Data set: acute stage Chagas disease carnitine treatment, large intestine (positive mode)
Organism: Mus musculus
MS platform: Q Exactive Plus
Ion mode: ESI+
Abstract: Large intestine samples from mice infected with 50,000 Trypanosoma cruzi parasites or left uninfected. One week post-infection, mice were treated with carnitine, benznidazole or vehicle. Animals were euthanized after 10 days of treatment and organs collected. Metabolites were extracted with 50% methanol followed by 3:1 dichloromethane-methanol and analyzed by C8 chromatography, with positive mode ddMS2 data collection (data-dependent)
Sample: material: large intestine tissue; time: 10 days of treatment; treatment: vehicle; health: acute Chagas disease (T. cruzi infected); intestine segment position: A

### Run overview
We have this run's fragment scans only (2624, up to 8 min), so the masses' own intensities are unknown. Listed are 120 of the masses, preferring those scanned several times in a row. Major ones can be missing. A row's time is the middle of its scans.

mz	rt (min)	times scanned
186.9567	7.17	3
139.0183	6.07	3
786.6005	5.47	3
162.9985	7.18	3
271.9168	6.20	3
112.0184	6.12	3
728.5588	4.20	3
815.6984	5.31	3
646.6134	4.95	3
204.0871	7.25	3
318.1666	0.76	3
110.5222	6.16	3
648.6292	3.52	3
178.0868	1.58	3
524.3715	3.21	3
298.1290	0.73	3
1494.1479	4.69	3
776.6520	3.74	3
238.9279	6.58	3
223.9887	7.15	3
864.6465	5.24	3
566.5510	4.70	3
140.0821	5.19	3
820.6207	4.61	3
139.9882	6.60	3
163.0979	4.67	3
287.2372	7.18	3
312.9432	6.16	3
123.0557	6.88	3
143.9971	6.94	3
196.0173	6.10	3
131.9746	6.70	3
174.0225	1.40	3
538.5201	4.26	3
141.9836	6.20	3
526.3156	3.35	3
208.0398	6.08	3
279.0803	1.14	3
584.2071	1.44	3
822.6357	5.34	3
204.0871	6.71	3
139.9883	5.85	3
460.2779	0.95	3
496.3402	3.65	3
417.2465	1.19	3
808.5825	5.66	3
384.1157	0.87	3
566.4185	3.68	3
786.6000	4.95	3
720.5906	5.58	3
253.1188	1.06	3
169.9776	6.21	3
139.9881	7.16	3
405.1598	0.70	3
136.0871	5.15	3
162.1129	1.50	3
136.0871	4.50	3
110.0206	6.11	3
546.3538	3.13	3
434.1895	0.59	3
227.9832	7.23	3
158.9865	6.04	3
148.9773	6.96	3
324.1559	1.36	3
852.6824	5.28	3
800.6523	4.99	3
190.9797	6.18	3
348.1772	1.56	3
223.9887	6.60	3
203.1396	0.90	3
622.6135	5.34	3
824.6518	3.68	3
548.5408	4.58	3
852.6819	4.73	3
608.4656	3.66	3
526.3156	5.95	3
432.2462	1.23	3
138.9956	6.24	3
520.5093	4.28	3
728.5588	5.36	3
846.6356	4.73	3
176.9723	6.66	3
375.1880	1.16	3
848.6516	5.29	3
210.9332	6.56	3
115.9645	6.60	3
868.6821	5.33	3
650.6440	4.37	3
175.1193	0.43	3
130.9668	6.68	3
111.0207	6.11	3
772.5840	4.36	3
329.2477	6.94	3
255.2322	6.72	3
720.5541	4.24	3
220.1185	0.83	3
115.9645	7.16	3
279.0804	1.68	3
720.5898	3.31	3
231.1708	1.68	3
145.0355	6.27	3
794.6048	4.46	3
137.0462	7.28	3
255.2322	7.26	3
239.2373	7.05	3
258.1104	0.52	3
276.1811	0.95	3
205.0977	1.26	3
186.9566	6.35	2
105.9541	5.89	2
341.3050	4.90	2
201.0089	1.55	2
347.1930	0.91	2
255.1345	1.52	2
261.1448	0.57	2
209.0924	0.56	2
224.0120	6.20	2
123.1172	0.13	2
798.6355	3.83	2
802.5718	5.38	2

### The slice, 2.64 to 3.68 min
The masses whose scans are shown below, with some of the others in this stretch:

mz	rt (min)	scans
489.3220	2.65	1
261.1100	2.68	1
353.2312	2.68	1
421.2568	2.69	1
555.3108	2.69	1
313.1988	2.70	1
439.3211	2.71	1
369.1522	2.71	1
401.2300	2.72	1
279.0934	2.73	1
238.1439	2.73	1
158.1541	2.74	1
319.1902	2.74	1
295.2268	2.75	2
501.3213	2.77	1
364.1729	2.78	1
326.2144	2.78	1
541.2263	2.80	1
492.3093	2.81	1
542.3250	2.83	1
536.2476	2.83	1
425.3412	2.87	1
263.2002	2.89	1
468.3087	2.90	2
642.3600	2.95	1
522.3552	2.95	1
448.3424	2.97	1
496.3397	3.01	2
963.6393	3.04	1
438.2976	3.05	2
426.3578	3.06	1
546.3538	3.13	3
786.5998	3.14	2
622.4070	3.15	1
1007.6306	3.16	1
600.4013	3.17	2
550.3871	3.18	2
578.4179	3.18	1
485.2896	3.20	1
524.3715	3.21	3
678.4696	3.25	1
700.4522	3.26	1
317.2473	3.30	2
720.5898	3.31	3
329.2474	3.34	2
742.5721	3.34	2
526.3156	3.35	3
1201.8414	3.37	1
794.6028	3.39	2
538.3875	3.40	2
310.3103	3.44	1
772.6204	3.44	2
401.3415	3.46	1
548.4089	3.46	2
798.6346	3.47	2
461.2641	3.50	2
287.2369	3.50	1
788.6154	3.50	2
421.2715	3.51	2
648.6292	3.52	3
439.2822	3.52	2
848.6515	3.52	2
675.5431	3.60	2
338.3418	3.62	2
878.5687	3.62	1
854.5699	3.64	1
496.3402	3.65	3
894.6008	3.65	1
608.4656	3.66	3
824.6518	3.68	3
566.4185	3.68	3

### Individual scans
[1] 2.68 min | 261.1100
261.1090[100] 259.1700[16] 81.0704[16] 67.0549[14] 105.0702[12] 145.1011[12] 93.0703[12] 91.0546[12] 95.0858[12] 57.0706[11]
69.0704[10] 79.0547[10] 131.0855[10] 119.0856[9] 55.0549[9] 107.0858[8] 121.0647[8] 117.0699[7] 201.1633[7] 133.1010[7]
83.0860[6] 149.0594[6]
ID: Fragments with one fitting formula: 145.1011 C11H13+, 133.1010 C10H13+, 131.0855 C10H11+, 119.0856 C9H11+, 117.0699 C9H9+, 107.0858 C8H11+, 105.0702 C8H9+, 95.0858 C7H11+, 93.0703 C7H9+, 91.0546 C7H7+, 83.0860 C6H11+, 81.0704 C6H9+, 79.0547 C6H7+, 69.0704 C5H9+, 67.0549 C5H7+, 57.0706 C4H9+, 55.0549 C4H7+. Often a marker: 91.0546 (benzyl or tropylium); isomers are possible.

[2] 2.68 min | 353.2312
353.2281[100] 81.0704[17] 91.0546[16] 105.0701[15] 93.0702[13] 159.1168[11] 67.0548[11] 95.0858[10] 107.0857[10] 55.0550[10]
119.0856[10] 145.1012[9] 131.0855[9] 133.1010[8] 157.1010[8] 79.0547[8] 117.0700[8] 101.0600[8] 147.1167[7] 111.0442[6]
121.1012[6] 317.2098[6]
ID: Candidate ion formulas, none certain: C20H33O5+ 0.53. Under C20H33O5+: fragments: 159.1168 C12H15+, 157.1010 C12H13+, 147.1167 C11H15+, 145.1012 C11H13+, 133.1010 C10H13+, 131.0855 C10H11+, 121.1012 C9H13+, 119.0856 C9H11+, 117.0700 C9H9+, 111.0442 C6H7O2+, 107.0857 C8H11+, 105.0701 C8H9+, 101.0600 C5H9O2+, 95.0858 C7H11+, 93.0702 C7H9+, 91.0546 C7H7+, 81.0704 C6H9+, 79.0547 C6H7+, 67.0548 C5H7+, 55.0550 C4H7+. Losses from the precursor: 2 H2O to 317.2098.

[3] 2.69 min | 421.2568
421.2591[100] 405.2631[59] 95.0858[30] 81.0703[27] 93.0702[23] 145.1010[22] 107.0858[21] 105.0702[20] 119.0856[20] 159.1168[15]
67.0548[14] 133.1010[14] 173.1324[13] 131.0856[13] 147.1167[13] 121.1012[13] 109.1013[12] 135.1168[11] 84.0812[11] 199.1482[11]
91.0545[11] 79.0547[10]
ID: Fragments with one fitting formula: 173.1324 C13H17+, 159.1168 C12H15+, 147.1167 C11H15+, 145.1010 C11H13+, 135.1168 C10H15+, 133.1010 C10H13+, 131.0856 C10H11+, 121.1012 C9H13+, 119.0856 C9H11+, 109.1013 C8H13+, 107.0858 C8H11+, 105.0702 C8H9+, 95.0858 C7H11+, 93.0702 C7H9+, 91.0545 C7H7+, 84.0812 C5H10N+, 81.0703 C6H9+, 79.0547 C6H7+, 67.0548 C5H7+. Often a marker: 91.0545 (benzyl or tropylium), 84.0812 (lysine or pipecolate immonium); isomers are possible.

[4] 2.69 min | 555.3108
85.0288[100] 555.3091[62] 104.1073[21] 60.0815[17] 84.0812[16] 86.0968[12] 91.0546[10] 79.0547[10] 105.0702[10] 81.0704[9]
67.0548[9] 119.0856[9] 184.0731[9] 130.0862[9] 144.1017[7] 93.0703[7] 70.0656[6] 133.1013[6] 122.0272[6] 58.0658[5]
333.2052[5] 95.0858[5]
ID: Best ion formula, uncertain: C26H48N2NaO7S+. This ion alone may not settle the call.
Peak assignments:
m/z 555.3091 C26H48N2NaO7S+ precursor
m/z 333.2052 C18H30NaO4+
m/z 144.1017 C7H14NO2+
m/z 133.1013 C10H13+
m/z 130.0862 C6H12NO2+
m/z 122.0272 C3H8NO2S+
m/z 119.0856 C9H11+
m/z 105.0702 C8H9+
m/z 104.1073 C5H14NO+
m/z 95.0858 C7H11+
m/z 93.0703 C7H9+
m/z 91.0546 C7H7+
m/z 86.0968 C5H12N+
m/z 85.0288 C4H5O2+
m/z 84.0812 C5H10N+
m/z 81.0704 C6H9+
m/z 79.0547 C6H7+
m/z 70.0656 C4H8N+
m/z 67.0548 C5H7+
m/z 60.0815 C3H10N+
m/z 58.0658 C3H8N+

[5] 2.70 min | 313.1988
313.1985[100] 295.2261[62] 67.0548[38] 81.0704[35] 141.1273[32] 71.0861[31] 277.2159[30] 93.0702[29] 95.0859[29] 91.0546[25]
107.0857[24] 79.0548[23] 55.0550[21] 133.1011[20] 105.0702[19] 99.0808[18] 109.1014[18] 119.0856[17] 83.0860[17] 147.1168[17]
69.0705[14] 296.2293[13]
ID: Fragments with one fitting formula: 147.1168 C11H15+, 133.1011 C10H13+, 119.0856 C9H11+, 109.1014 C8H13+, 107.0857 C8H11+, 105.0702 C8H9+, 99.0808 C6H11O+, 95.0859 C7H11+, 93.0702 C7H9+, 91.0546 C7H7+, 83.0860 C6H11+, 81.0704 C6H9+, 79.0548 C6H7+, 71.0861 C5H11+, 69.0705 C5H9+, 67.0548 C5H7+, 55.0550 C4H7+. Often a marker: 91.0546 (benzyl or tropylium); isomers are possible.

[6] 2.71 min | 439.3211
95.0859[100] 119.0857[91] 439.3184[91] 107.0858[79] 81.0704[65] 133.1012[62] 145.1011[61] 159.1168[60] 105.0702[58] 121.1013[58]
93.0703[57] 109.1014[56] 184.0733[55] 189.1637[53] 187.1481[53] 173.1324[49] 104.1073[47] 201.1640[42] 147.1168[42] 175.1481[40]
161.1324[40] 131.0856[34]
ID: Fragments with one fitting formula: 173.1324 C13H17+, 161.1324 C12H17+, 159.1168 C12H15+, 147.1168 C11H15+, 145.1011 C11H13+, 133.1012 C10H13+, 131.0856 C10H11+, 121.1013 C9H13+, 119.0857 C9H11+, 109.1014 C8H13+, 107.0858 C8H11+, 105.0702 C8H9+, 104.1073 C5H14NO+, 95.0859 C7H11+, 93.0703 C7H9+, 81.0704 C6H9+. Often a marker: 104.1073 (choline); isomers are possible.

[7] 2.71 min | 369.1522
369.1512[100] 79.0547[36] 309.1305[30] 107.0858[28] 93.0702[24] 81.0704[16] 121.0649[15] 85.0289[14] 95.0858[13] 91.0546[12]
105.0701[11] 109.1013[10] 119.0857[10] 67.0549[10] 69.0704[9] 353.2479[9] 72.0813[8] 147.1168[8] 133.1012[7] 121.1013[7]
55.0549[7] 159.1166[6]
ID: Losses from the precursor: C2H4O2 to 309.1305. Fragments with one fitting formula: 159.1166 C12H15+, 147.1168 C11H15+, 133.1012 C10H13+, 121.1013 C9H13+, 119.0857 C9H11+, 109.1013 C8H13+, 107.0858 C8H11+, 105.0701 C8H9+, 95.0858 C7H11+, 93.0702 C7H9+, 91.0546 C7H7+, 85.0289 C4H5O2+, 81.0704 C6H9+, 79.0547 C6H7+, 72.0813 C4H10N+, 69.0704 C5H9+, 67.0549 C5H7+, 55.0549 C4H7+. Often a marker: 91.0546 (benzyl or tropylium); isomers are possible.

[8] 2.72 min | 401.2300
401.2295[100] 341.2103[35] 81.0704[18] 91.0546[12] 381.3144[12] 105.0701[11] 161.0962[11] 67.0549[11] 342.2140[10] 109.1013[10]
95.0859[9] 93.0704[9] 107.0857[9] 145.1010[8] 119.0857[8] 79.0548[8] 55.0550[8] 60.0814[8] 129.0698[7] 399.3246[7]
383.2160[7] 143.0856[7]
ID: Losses from the precursor: C2H4O2 to 341.2103. Fragments with one fitting formula: 145.1010 C11H13+, 143.0856 C11H11+, 129.0698 C10H9+, 119.0857 C9H11+, 109.1013 C8H13+, 107.0857 C8H11+, 105.0701 C8H9+, 95.0859 C7H11+, 93.0704 C7H9+, 91.0546 C7H7+, 81.0704 C6H9+, 79.0548 C6H7+, 67.0549 C5H7+, 60.0814 C3H10N+, 55.0550 C4H7+. Often a marker: 91.0546 (benzyl or tropylium); isomers are possible.

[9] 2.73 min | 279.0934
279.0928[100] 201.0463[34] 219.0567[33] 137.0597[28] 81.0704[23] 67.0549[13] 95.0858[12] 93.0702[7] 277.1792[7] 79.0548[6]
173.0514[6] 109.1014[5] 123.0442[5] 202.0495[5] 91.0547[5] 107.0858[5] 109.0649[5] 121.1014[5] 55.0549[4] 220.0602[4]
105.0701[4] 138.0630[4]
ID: Tentatively Triphenylphosphine oxide, O=P(c1ccccc1)(c1ccccc1)c1ccccc1 (C18H15OP, [M+H]+).

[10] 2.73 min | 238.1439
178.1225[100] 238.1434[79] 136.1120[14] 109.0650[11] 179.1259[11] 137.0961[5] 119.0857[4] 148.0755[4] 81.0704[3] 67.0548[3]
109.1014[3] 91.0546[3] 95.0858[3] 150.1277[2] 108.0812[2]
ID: C13H20NO3+; most likely C13H19NO3 as [M+H]+. No structure assigned.
Peak assignments:
m/z 238.1434 C13H20NO3+ precursor
m/z 178.1225 C11H16NO+
m/z 137.0961 C9H13O+
m/z 136.1120 C9H14N+
m/z 119.0857 C9H11+
m/z 109.0650 C7H9O+

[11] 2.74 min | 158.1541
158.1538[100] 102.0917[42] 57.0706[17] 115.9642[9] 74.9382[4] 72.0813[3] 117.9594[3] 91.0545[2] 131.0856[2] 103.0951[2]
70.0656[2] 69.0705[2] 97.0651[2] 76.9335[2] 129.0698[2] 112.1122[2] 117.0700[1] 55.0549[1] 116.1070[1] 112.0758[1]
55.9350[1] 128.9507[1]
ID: C9H20NO+; most likely C9H19NO as [M+H]+. No structure assigned.
Peak assignments:
m/z 158.1538 C9H20NO+ precursor
m/z 102.0917 C5H12NO+
m/z 72.0813 C4H10N+
m/z 70.0656 C4H8N+
m/z 69.0705 C5H9+
m/z 57.0706 C4H9+

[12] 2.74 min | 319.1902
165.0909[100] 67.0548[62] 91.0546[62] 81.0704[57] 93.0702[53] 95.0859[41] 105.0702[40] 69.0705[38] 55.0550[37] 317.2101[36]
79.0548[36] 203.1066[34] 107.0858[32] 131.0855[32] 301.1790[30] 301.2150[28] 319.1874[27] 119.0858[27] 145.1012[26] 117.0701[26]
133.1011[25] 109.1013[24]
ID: C19H27O4+; most likely C19H26O4 as [M+H]+. No structure assigned. This scan alone may not settle the call.
Peak assignments:
m/z 319.1874 C19H27O4+ precursor
m/z 203.1066 C13H15O2+
m/z 165.0909 C10H13O2+
m/z 145.1012 C11H13+
m/z 133.1011 C10H13+
m/z 131.0855 C10H11+
m/z 119.0858 C9H11+
m/z 117.0701 C9H9+
m/z 109.1013 C8H13+
m/z 107.0858 C8H11+
m/z 105.0702 C8H9+
m/z 95.0859 C7H11+
m/z 93.0702 C7H9+
m/z 91.0546 C7H7+
m/z 81.0704 C6H9+
m/z 79.0548 C6H7+
m/z 69.0705 C5H9+
m/z 67.0548 C5H7+
m/z 55.0550 C4H7+

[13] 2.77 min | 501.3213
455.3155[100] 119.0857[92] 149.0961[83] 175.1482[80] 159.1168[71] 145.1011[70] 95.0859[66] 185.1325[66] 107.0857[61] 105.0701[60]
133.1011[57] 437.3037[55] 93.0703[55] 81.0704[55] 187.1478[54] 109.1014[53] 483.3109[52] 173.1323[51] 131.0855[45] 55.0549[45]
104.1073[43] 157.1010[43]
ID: Losses from the precursor: H2O to 483.3109, CH2O2 to 455.3155. Fragments with one fitting formula: 173.1323 C13H17+, 159.1168 C12H15+, 157.1010 C12H13+, 145.1011 C11H13+, 133.1011 C10H13+, 131.0855 C10H11+, 119.0857 C9H11+, 109.1014 C8H13+, 107.0857 C8H11+, 105.0701 C8H9+, 104.1073 C5H14NO+, 95.0859 C7H11+, 93.0703 C7H9+, 81.0704 C6H9+, 55.0549 C4H7+. Often a marker: 104.1073 (choline); isomers are possible.

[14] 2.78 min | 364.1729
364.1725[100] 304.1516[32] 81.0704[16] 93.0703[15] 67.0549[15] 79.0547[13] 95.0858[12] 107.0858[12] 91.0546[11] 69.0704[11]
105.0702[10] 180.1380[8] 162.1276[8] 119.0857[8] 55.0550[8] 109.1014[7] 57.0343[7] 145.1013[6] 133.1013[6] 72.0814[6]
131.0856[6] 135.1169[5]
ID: Best ion formula, uncertain: C17H27NNaO6+. This ion alone may not settle the call.
Peak assignments:
m/z 364.1725 C17H27NNaO6+ precursor
m/z 304.1516 C15H23NNaO4+
m/z 180.1380 C11H18NO+
m/z 162.1276 C11H16N+
m/z 145.1013 C11H13+
m/z 135.1169 C10H15+
m/z 133.1013 C10H13+
m/z 131.0856 C10H11+
m/z 119.0857 C9H11+
m/z 109.1014 C8H13+
m/z 107.0858 C8H11+
m/z 105.0702 C8H9+
m/z 95.0858 C7H11+
m/z 93.0703 C7H9+
m/z 91.0546 C7H7+
m/z 81.0704 C6H9+
m/z 79.0547 C6H7+
m/z 72.0814 C4H10N+
m/z 69.0704 C5H9+
m/z 67.0549 C5H7+
m/z 57.0343 C3H5O+
m/z 55.0550 C4H7+

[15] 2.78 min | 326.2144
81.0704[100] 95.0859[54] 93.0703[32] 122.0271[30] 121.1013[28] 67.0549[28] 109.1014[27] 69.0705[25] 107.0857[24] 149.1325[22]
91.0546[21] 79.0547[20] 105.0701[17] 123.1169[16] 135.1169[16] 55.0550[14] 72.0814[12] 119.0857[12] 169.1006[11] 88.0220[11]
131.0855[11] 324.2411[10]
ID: Tentatively S-farnesylcysteine, CC(C)=CCCC(C)=CCCC(C)=CCSCC(N)C(=O)O (C18H31NO2S, [M+H]+).
Peak assignments:
m/z 149.1325 C11H17+
m/z 135.1169 C10H15+
m/z 131.0855 C10H11+
m/z 123.1169 C9H15+
m/z 122.0271 C3H8NO2S+
m/z 121.1013 C9H13+
m/z 119.0857 C9H11+
m/z 109.1014 C8H13+
m/z 107.0857 C8H11+
m/z 105.0701 C8H9+
m/z 95.0859 C7H11+
m/z 93.0703 C7H9+
m/z 91.0546 C7H7+
m/z 88.0220 C3H6NS+
m/z 81.0704 C6H9+
m/z 79.0547 C6H7+
m/z 72.0814 C4H10N+
m/z 69.0705 C5H9+
m/z 67.0549 C5H7+
m/z 55.0550 C4H7+
Structure candidates for C18H31NO2S [M+H]+, most likely first:
S-farnesylcysteine, CC(C)=CCCC(C)=CCCC(C)=CCSCC(N)C(=O)O 0.67
CC(C)=CCCC(C)=CCCC(C)=CCNC(CS)C(=O)O 0.08
not listed 0.25

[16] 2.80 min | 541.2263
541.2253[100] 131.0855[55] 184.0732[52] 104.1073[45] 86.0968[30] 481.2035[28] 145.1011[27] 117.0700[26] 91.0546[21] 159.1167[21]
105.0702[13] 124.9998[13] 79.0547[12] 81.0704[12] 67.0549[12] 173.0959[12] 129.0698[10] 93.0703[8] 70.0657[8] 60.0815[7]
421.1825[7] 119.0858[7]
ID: Fragments with one fitting formula: 159.1167 C12H15+, 145.1011 C11H13+, 131.0855 C10H11+, 129.0698 C10H9+, 119.0858 C9H11+, 117.0700 C9H9+, 105.0702 C8H9+, 104.1073 C5H14NO+, 93.0703 C7H9+, 91.0546 C7H7+, 86.0968 C5H12N+, 81.0704 C6H9+, 79.0547 C6H7+, 70.0657 C4H8N+, 67.0549 C5H7+, 60.0815 C3H10N+. Often a marker: 104.1073 (choline), 91.0546 (benzyl or tropylium); isomers are possible.

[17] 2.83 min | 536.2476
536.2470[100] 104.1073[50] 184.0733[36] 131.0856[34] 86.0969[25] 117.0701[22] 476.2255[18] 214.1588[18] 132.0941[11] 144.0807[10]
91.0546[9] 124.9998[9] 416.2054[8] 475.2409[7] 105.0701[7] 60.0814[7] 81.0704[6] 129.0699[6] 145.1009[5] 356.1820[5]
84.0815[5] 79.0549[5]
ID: Candidate ion formulas, none certain: C25H39NNaO10+ 0.20. Losses from the precursor: C2H4O2 to 476.2255. Fragments with one fitting formula: 145.1009 C11H13+, 144.0807 C10H10N+, 131.0856 C10H11+, 129.0699 C10H9+, 117.0701 C9H9+, 105.0701 C8H9+, 104.1073 C5H14NO+, 91.0546 C7H7+, 86.0969 C5H12N+, 84.0815 C5H10N+, 81.0704 C6H9+, 79.0549 C6H7+, 60.0814 C3H10N+. Often a marker: 104.1073 (choline), 91.0546 (benzyl or tropylium); isomers are possible.

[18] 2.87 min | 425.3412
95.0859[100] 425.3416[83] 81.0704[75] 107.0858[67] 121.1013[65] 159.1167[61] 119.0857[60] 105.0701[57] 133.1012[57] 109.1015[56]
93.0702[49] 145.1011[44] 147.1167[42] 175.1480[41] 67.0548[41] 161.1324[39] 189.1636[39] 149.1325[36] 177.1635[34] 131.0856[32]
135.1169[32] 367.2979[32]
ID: Fragments with one fitting formula: 161.1324 C12H17+, 159.1167 C12H15+, 149.1325 C11H17+, 147.1167 C11H15+, 145.1011 C11H13+, 135.1169 C10H15+, 133.1012 C10H13+, 131.0856 C10H11+, 121.1013 C9H13+, 119.0857 C9H11+, 109.1015 C8H13+, 107.0858 C8H11+, 105.0701 C8H9+, 95.0859 C7H11+, 93.0702 C7H9+, 81.0704 C6H9+, 67.0548 C5H7+.

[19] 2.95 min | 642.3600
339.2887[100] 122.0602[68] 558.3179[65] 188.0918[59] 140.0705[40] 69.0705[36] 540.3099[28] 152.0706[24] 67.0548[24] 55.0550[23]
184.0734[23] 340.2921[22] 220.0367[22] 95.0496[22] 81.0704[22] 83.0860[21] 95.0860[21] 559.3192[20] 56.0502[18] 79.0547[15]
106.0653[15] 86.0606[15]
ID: Candidate ion formulas, none certain: C43H48NO4+ 0.09. Fragments with one fitting formula: 106.0653 C7H8N+, 95.0860 C7H11+, 95.0496 C6H7O+, 86.0606 C4H8NO+, 83.0860 C6H11+, 81.0704 C6H9+, 79.0547 C6H7+, 69.0705 C5H9+, 67.0548 C5H7+, 56.0502 C3H6N+, 55.0550 C4H7+.

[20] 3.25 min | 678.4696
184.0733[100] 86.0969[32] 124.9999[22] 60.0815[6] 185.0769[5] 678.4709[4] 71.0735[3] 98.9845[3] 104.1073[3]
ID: The ion is C35H69NO9P+.
Peak assignments:
m/z 678.4709 C35H69NO9P+ precursor
m/z 184.0733 C5H15NO4P+
m/z 124.9999 C2H6O4P+
m/z 86.0969 C5H12N+
m/z 60.0815 C3H10N+

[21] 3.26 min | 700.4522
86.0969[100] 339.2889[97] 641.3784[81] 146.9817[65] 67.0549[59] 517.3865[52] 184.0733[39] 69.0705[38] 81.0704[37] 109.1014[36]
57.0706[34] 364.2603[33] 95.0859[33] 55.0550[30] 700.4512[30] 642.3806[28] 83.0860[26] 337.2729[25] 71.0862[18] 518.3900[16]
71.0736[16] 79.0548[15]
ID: Probably PC 27:1;O, C35H68NO9P, as [M+Na]+.
Peak assignments:
m/z 700.4512 C35H68NNaO9P+ precursor
m/z 641.3784 C32H59NaO9P+
m/z 517.3865 C30H54NaO5+
m/z 146.9817 C2H5NaO4P+
m/z 109.1014 C8H13+
m/z 95.0859 C7H11+
m/z 86.0969 C5H12N+
m/z 83.0860 C6H11+
m/z 81.0704 C6H9+
m/z 79.0548 C6H7+
m/z 71.0862 C5H11+
m/z 69.0705 C5H9+
m/z 67.0549 C5H7+
m/z 57.0706 C4H9+
m/z 55.0550 C4H7+

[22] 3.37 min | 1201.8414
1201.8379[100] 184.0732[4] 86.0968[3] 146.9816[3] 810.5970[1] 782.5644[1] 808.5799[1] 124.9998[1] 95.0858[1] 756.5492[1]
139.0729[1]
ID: Fragments with one fitting formula: 95.0858 C7H11+, 86.0968 C5H12N+.

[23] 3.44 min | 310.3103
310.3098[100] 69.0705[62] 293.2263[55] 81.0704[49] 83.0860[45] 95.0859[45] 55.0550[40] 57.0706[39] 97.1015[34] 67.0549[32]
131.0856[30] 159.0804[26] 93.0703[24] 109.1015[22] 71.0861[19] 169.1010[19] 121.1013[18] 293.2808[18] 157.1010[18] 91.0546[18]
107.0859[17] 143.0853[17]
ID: Best ion formula, uncertain: C20H40NO+. Possibly formed in the source.
Peak assignments:
m/z 310.3098 C20H40NO+ precursor
m/z 121.1013 C9H13+
m/z 109.1015 C8H13+
m/z 107.0859 C8H11+
m/z 97.1015 C7H13+
m/z 95.0859 C7H11+
m/z 93.0703 C7H9+
m/z 91.0546 C7H7+
m/z 83.0860 C6H11+
m/z 81.0704 C6H9+
m/z 71.0861 C5H11+
m/z 69.0705 C5H9+
m/z 67.0549 C5H7+
m/z 57.0706 C4H9+
m/z 55.0550 C4H7+

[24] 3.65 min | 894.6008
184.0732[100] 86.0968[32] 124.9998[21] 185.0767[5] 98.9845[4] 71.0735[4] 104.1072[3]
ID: Formula only (level 4): ion C53H85NO8P+; adduct uncertain.
Peak assignments:
m/z 184.0732 C5H15NO4P+
m/z 124.9998 C2H6O4P+
m/z 86.0968 C5H12N+

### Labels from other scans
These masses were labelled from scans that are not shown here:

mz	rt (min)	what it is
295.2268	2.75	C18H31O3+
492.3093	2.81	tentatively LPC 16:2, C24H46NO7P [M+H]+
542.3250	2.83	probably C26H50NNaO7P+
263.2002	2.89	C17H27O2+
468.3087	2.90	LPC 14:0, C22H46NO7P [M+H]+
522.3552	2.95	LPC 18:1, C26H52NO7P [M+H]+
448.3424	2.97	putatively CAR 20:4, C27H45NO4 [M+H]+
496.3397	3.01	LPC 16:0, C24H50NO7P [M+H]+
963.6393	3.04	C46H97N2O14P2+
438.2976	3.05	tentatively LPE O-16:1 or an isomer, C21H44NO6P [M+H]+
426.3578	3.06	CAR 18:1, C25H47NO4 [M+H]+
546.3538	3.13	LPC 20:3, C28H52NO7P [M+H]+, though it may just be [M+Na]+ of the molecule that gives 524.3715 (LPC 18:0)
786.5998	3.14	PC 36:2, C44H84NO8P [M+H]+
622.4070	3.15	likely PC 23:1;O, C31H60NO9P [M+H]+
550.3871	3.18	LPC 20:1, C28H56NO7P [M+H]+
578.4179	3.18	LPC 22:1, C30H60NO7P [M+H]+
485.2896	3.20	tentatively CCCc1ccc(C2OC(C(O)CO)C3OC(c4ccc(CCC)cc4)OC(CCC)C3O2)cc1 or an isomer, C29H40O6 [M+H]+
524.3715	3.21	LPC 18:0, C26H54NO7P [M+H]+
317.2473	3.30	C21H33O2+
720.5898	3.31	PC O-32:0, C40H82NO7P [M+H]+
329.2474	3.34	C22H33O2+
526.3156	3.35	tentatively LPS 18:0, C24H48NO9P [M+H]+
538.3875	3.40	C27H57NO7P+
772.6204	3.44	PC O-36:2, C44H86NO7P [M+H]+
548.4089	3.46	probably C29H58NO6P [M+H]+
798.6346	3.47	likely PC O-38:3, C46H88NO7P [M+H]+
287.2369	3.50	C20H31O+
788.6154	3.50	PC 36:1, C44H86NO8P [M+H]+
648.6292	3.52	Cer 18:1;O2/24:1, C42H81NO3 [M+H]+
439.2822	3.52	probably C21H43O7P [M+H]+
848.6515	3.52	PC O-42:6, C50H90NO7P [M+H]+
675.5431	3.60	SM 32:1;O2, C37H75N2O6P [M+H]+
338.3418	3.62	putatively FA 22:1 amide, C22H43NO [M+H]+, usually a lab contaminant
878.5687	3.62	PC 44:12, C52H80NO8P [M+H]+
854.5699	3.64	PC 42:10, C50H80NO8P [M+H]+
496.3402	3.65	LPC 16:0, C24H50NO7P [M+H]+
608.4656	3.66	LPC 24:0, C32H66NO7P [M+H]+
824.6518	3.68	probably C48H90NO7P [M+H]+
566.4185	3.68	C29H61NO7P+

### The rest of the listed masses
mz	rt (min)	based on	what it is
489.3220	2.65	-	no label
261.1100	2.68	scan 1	no label
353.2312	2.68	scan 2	no label
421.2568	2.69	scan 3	no label
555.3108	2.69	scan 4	tentatively C26H48N2NaO7S+
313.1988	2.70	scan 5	no label
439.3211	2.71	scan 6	no label
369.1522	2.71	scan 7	no label
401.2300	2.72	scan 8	no label
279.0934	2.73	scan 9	tentatively Triphenylphosphine oxide, C18H15OP [M+H]+, usually a lab contaminant
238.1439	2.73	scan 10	probably C13H19NO3 [M+H]+
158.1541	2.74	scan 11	probably C9H19NO [M+H]+
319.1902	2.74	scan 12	probably C19H26O4 [M+H]+
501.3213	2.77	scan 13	no label
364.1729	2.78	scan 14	tentatively C17H27NNaO6+
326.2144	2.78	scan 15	tentatively S-farnesylcysteine, C18H31NO2S [M+H]+
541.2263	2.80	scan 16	no label
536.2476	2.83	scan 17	no label
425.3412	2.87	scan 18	no label
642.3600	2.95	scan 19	no label
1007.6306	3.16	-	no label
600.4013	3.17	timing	probably [M+Na]+ of the molecule that gives 578.4179 (LPC 22:1)
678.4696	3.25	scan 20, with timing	probably [M+H]+ of the molecule that gives 700.4522 (likely PC 27:1;O)
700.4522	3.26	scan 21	likely PC 27:1;O, C35H68NO9P [M+Na]+
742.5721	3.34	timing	probably [M+Na]+ of the molecule that gives 720.5898 (PC O-32:0)
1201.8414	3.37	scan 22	no label
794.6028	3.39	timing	probably [M+Na]+ of the molecule that gives 772.6204 (PC O-36:2)
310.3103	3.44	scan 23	tentatively C20H40NO+
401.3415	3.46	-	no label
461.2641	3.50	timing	probably [M+Na]+ of the molecule that gives 439.2822 (C21H43O7P)
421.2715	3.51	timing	probably [M+H-H2O]+ of the molecule that gives 439.2822 (C21H43O7P)
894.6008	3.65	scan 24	C53H85NO8P+

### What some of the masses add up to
- At 3.18 min, 2 masses probably come from one molecule, LPC 22:1 (C30H60NO7P): 578.4179 [M+H]+ and 600.4013 [M+Na]+.
- At 3.26 min, 2 masses probably come from one molecule, likely PC 27:1;O (C35H68NO9P): 700.4522 [M+Na]+ and 678.4696 [M+H]+.
- At 3.31 min, 2 masses probably come from one molecule, PC O-32:0 (C40H82NO7P): 720.5898 [M+H]+ and 742.5721 [M+Na]+.
- At 3.44 min, 2 masses probably come from one molecule, PC O-36:2 (C44H86NO7P): 772.6204 [M+H]+ and 794.6028 [M+Na]+.
- At 3.52 min, 3 masses probably come from one molecule, C21H43O7P: 439.2822 [M+H]+, 461.2641 [M+Na]+ and 421.2715 [M+H-H2O]+.